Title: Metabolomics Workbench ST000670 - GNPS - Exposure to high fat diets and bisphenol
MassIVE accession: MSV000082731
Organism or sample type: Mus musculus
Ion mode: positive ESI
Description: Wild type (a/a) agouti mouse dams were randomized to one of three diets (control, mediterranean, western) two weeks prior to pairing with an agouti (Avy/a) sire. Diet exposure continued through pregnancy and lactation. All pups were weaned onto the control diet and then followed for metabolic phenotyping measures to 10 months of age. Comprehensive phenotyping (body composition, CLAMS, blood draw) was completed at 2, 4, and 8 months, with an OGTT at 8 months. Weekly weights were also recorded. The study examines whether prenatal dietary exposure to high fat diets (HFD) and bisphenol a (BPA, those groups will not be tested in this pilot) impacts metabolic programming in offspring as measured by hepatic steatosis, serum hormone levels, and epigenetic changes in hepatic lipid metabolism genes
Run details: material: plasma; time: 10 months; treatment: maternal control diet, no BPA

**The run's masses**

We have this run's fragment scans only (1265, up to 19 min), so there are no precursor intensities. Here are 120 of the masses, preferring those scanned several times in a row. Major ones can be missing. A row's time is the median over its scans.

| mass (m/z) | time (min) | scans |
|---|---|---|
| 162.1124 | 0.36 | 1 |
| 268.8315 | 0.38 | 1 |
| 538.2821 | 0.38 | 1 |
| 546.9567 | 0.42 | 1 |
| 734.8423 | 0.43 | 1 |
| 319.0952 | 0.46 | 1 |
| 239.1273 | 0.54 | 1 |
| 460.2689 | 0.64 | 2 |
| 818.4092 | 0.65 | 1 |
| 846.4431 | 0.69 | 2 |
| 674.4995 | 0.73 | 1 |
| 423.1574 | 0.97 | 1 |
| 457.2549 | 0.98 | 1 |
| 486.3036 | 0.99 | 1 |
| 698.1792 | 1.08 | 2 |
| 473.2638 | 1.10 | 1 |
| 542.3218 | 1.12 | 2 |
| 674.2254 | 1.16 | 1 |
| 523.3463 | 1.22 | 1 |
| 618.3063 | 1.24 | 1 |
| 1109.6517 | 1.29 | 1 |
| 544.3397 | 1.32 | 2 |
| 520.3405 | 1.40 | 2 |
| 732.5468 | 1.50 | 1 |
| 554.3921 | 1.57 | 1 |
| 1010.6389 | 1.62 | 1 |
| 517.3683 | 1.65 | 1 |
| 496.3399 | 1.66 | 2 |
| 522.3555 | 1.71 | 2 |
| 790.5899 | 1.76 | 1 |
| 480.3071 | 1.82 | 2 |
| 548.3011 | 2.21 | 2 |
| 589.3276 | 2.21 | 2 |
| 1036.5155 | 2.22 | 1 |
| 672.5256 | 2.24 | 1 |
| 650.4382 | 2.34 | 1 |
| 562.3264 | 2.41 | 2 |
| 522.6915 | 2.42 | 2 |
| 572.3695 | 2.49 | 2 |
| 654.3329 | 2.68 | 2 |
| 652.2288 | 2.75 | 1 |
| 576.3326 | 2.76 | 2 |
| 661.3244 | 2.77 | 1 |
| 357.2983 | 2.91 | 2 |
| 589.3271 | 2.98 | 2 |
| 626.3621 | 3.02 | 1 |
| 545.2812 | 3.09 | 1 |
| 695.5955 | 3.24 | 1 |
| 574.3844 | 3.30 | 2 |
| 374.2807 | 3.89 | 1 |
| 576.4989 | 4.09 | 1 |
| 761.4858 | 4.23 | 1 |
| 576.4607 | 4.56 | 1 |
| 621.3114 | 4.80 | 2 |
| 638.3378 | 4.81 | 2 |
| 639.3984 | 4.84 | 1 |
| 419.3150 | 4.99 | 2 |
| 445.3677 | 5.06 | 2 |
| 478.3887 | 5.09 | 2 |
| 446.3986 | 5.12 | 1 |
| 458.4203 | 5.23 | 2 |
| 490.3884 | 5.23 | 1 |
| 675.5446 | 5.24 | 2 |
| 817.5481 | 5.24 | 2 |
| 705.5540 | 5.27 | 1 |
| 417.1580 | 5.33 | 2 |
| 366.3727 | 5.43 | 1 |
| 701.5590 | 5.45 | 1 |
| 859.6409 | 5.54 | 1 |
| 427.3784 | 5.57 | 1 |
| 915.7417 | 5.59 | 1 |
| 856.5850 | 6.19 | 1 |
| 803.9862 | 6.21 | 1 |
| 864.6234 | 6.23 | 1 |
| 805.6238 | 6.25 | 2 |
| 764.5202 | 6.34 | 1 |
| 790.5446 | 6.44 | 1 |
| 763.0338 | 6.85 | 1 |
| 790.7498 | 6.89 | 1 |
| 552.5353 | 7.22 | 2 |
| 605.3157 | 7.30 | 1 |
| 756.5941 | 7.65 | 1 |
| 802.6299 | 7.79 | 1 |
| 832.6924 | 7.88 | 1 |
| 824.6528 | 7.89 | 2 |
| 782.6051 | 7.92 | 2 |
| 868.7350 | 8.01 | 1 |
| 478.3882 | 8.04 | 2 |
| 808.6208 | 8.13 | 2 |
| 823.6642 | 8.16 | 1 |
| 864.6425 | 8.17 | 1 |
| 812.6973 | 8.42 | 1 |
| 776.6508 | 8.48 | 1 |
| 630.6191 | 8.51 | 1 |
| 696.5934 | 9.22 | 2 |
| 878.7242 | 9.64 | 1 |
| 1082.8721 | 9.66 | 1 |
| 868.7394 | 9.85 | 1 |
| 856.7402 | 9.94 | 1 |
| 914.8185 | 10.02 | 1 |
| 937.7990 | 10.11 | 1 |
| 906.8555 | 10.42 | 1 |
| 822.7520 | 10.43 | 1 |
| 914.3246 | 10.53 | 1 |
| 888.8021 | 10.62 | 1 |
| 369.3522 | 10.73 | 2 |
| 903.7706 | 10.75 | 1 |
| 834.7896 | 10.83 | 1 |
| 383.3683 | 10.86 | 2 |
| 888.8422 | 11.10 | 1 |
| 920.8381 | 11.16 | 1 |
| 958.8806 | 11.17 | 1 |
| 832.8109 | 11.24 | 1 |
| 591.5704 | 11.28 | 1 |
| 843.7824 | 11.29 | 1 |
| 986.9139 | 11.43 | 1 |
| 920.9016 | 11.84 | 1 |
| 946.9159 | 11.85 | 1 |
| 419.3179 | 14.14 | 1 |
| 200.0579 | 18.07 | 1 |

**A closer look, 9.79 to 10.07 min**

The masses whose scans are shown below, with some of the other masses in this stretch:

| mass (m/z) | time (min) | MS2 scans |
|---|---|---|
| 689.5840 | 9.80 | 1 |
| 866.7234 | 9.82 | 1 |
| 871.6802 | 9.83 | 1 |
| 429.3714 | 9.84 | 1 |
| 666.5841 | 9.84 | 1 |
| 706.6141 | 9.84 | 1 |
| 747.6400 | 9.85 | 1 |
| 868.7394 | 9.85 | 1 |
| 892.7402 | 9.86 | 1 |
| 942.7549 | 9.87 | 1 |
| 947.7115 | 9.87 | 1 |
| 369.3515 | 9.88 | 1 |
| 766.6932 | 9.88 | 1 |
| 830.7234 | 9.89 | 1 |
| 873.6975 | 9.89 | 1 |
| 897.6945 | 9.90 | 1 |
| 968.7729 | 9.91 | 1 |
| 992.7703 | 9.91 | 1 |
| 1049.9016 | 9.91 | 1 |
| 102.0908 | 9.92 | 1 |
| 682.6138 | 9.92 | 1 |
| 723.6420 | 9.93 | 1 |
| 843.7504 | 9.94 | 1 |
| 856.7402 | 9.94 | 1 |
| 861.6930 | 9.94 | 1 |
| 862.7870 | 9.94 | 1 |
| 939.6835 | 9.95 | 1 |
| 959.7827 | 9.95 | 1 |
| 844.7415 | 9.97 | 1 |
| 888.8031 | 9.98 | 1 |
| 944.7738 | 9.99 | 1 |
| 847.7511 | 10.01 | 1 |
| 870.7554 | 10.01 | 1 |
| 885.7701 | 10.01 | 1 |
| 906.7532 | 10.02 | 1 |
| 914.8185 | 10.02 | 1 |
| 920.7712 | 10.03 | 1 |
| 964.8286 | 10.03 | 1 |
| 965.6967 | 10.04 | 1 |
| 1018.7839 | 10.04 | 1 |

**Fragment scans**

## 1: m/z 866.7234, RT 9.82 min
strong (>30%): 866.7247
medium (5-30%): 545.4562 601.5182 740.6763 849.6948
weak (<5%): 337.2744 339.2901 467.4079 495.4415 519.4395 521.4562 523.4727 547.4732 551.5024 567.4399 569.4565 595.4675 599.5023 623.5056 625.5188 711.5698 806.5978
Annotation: Assigned product ions: 740.6763 C45H90NO6+, 601.5182 C39H69O4+, 545.4562 C35H61O4+. Ion formula C55H96NO6+; adduct and structure open. (p = 0.97) Class: Glycerolipids.

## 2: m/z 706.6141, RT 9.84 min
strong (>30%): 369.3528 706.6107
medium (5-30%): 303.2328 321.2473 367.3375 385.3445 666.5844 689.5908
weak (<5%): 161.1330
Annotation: Peaks explained: 369.3528 C27H45+, 367.3375 C27H43+. Ion formula C47H80NO3+; adduct and structure open. (p = 1.00) Class: Steroids and steroid derivatives.

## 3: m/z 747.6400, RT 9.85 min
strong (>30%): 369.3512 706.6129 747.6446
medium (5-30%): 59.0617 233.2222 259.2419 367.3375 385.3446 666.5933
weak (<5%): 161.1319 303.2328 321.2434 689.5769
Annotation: Ion formula C49H83N2O3+; adduct and structure open. This ion alone may not settle the call. (p = 0.95)

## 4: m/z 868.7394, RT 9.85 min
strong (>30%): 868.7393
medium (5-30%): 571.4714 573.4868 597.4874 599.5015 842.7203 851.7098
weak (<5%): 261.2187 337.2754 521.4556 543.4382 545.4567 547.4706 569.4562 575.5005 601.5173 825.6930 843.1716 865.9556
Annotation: Fragment formulas: 851.7098 C55H95O6+, 842.7203 C53H96NO6+, 599.5015 C39H67O4+, 597.4874 C39H65O4+, 573.4868 C37H65O4+, 571.4714 C37H63O4+. Ion formula C55H98NO6+; adduct and structure open. (p = 1.00) Class: Glycerolipids.

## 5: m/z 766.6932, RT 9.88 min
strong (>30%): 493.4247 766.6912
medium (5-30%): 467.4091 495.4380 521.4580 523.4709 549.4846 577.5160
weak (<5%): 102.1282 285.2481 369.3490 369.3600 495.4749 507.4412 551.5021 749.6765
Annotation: Peaks explained: 577.5160 C37H69O4+, 521.4580 C33H61O4+, 493.4247 C31H57O4+. Level 3: TG 44:1 | C47H88O6 | [M+NH4]+. Only the total of carbons and double bonds is known.

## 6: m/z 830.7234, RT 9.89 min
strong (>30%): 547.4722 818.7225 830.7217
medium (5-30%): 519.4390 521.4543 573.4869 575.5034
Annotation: Peaks explained: 575.5034 C37H67O4+, 547.4722 C35H63O4+. Ion formula C52H96NO6+; adduct and structure open. (p = 0.98) Class: Glycerolipids.

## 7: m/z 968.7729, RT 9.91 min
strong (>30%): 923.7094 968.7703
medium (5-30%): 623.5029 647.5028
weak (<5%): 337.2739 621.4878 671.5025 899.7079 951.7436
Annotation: [M+NH4]+ of TG 60:12, C63H98O6 (rule-based lipid annotation). Sum composition; the individual chains are not resolved.

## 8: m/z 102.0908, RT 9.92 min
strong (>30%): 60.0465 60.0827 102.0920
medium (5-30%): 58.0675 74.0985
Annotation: Best ion formula, uncertain: C5H12NO+.

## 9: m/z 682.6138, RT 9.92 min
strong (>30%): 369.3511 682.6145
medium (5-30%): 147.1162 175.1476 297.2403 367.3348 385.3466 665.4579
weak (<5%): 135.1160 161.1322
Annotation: Peaks explained: 385.3466 C27H45O+, 369.3511 C27H45+, 367.3348 C27H43+, 175.1476 C13H19+, 161.1322 C12H17+, 147.1162 C11H15+. Lipid CE 18:2;O (C45H76O3, [M+NH4]+); chains and positions are not fixed. (p = 0.90)

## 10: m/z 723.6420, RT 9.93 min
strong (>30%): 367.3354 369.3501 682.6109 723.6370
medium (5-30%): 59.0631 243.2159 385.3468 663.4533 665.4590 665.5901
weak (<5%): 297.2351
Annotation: Ion formula C47H83N2O3+; adduct and structure open. This ion alone may not settle the call. (p = 0.92)

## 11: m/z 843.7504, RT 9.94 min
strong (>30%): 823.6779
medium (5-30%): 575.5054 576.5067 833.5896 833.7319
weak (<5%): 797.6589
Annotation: Best ion formula, uncertain: C54H99O6+. A better scan would help confirm this. Some main peaks are unassigned, so the spectrum may be mixed.

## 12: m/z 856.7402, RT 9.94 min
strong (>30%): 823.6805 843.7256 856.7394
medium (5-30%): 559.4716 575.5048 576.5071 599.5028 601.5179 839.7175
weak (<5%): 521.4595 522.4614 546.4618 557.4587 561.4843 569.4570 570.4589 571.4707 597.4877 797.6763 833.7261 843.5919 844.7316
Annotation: Fragment formulas: 839.7175 C54H95O6+, 601.5179 C39H69O4+, 599.5028 C39H67O4+, 575.5048 C37H67O4+, 559.4716 C36H63O4+, 557.4587 C36H61O4+. Lipid: TG 51:5 (C54H94O6, [M+NH4]+).

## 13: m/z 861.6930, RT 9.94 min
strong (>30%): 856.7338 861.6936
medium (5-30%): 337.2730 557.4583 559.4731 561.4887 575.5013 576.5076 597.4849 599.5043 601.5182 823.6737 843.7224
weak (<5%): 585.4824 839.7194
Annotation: Elutes with scan 12, and together they fit one molecule, C54H94O6, as [M+NH4]+ there and [M+Na]+ here. The ion is then C54H94NaO6+.

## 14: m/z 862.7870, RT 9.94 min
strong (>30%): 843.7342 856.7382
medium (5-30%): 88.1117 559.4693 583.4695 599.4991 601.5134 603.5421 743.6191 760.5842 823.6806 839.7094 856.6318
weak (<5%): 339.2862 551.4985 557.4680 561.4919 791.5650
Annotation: Best ion formula, uncertain: C54H104NO6+.

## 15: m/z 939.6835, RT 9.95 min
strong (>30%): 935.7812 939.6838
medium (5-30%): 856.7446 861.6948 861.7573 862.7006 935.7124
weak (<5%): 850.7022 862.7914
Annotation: Best ion formula, uncertain: C59H96KO6+. This ion alone may not settle the call. Some main peaks are unassigned, so the spectrum may be mixed.

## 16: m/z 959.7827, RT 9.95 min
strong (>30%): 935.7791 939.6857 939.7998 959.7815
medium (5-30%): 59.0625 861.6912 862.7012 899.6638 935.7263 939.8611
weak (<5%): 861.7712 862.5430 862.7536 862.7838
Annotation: Best ion formula, uncertain: C61H103N2O6+. This ion alone may not settle the call.

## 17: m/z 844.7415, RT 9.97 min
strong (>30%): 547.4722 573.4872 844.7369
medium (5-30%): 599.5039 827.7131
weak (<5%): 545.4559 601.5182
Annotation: Fragment formulas: 827.7131 C53H95O6+, 599.5039 C39H67O4+, 573.4872 C37H65O4+, 547.4722 C35H63O4+. Level 3: TG 50:4 | C53H94O6 | [M+NH4]+. Only the total of carbons and double bonds is known.

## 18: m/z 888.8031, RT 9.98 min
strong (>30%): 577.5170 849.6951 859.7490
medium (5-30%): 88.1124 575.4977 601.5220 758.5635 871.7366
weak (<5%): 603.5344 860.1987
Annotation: Ion formula C56H106NO6+; adduct and structure open. A better scan would help confirm this.

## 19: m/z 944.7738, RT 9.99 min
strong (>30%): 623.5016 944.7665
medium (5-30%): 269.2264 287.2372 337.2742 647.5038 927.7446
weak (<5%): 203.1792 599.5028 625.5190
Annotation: Fragments: 927.7446 C61H99O6+, 647.5038 C43H67O4+, 623.5016 C41H67O4+, 337.2742 C21H37O3+, 287.2372 C20H31O+, 269.2264 C20H29+. Level 3: TG 58:10 | C61H98O6 | [M+NH4]+.

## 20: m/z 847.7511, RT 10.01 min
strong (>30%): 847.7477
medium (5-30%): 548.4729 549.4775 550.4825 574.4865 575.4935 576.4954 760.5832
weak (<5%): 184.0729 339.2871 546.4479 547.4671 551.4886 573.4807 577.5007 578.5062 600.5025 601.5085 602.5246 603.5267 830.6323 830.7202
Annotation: Best ion formula, uncertain: C52H99N2O6+. This ion alone may not settle the call. (p = 0.58)

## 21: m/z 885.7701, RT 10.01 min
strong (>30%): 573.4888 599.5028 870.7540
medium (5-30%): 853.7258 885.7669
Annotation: Best ion formula, uncertain: C55H101N2O6+. This ion alone may not settle the call. (p = 0.66)

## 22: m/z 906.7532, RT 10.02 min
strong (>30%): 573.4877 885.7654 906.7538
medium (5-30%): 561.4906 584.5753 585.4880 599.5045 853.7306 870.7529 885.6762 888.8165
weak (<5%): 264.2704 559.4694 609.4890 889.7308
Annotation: Fragments: 599.5045 C39H67O4+, 585.4880 C38H65O4+, 573.4877 C37H65O4+. Best ion formula, uncertain: C58H100NO6+.

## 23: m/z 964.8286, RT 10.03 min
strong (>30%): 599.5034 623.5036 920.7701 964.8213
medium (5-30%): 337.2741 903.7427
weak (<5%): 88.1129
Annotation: Fragments: 920.7701 C59H102NO6+, 623.5036 C41H67O4+, 599.5034 C39H67O4+. Best ion formula, uncertain: C62H110NO6+. (p = 0.77)

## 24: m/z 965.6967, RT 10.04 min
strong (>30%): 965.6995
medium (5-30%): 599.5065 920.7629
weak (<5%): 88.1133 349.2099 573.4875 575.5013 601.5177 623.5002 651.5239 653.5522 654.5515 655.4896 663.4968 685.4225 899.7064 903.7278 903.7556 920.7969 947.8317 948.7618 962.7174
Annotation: Elutes with scan 19, and together they fit one molecule, C61H98O6, as [M+NH4]+ there and [M+K]+ here. The ion is then C61H98KO6+.

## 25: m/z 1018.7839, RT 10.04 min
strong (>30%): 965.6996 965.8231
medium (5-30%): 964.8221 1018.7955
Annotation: Best ion formula, uncertain: C65H105NNaO6+. This ion alone may not settle the call. Some main peaks are unassigned, so the spectrum may be mixed.

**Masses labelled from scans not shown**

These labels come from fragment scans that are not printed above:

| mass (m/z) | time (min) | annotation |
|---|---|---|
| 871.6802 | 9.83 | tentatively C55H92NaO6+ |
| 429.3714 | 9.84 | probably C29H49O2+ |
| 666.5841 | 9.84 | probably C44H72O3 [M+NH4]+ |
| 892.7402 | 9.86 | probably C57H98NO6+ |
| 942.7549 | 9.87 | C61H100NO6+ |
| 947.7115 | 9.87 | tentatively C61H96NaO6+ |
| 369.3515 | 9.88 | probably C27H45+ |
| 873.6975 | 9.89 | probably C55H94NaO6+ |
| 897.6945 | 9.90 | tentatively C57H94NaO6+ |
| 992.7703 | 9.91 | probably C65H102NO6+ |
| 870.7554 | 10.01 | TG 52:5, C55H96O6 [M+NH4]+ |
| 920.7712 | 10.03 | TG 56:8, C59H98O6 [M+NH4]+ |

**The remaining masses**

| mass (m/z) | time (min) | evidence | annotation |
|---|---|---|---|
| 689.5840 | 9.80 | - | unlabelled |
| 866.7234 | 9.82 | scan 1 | C55H96NO6+ |
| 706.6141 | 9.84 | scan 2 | C47H80NO3+ |
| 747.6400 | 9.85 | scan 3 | probably C49H83N2O3+ |
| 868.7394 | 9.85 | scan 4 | C55H98NO6+ |
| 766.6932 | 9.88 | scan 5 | TG 44:1, C47H88O6 [M+NH4]+ |
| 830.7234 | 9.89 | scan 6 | C52H96NO6+ |
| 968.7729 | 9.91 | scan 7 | TG 60:12, C63H98O6 [M+NH4]+ |
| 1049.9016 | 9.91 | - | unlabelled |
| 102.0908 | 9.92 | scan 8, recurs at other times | tentatively C5H12NO+ (perhaps background, or a peak's tail) |
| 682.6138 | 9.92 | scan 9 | CE 18:2;O, C45H76O3 [M+NH4]+ |
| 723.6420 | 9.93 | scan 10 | probably C47H83N2O3+ |
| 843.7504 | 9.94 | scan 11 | tentatively C54H99O6+ (the spectrum may be mixed) |
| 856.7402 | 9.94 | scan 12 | TG 51:5, C54H94O6 [M+NH4]+ |
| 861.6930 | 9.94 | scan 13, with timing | probably [M+Na]+ of the molecule that gives 856.7402 (TG 51:5) |
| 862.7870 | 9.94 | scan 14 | tentatively C54H104NO6+ |
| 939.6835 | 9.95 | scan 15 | tentatively C59H96KO6+ (the spectrum may be mixed) |
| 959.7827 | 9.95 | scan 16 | tentatively C61H103N2O6+ |
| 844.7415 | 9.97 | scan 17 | TG 50:4, C53H94O6 [M+NH4]+ |
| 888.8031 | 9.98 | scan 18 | probably C56H106NO6+ |
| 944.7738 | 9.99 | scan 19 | TG 58:10, C61H98O6 [M+NH4]+ |
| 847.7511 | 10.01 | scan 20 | tentatively C52H99N2O6+ |
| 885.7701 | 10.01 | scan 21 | tentatively C55H101N2O6+ |
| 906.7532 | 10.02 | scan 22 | tentatively C58H100NO6+ |
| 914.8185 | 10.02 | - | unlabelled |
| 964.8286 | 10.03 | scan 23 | tentatively C62H110NO6+ |
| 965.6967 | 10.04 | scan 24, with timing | probably [M+K]+ of the molecule that gives 944.7738 (TG 58:10) |
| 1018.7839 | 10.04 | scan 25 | tentatively C65H105NNaO6+ (the spectrum may be mixed) |

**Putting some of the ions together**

- At 9.94 min, 2 masses probably come from one molecule, TG 51:5 (C54H94O6): 856.7402 [M+NH4]+ and 861.6930 [M+Na]+.
- At 9.99 min, 2 masses probably come from one molecule, TG 58:10 (C61H98O6): 944.7738 [M+NH4]+ and 965.6967 [M+K]+.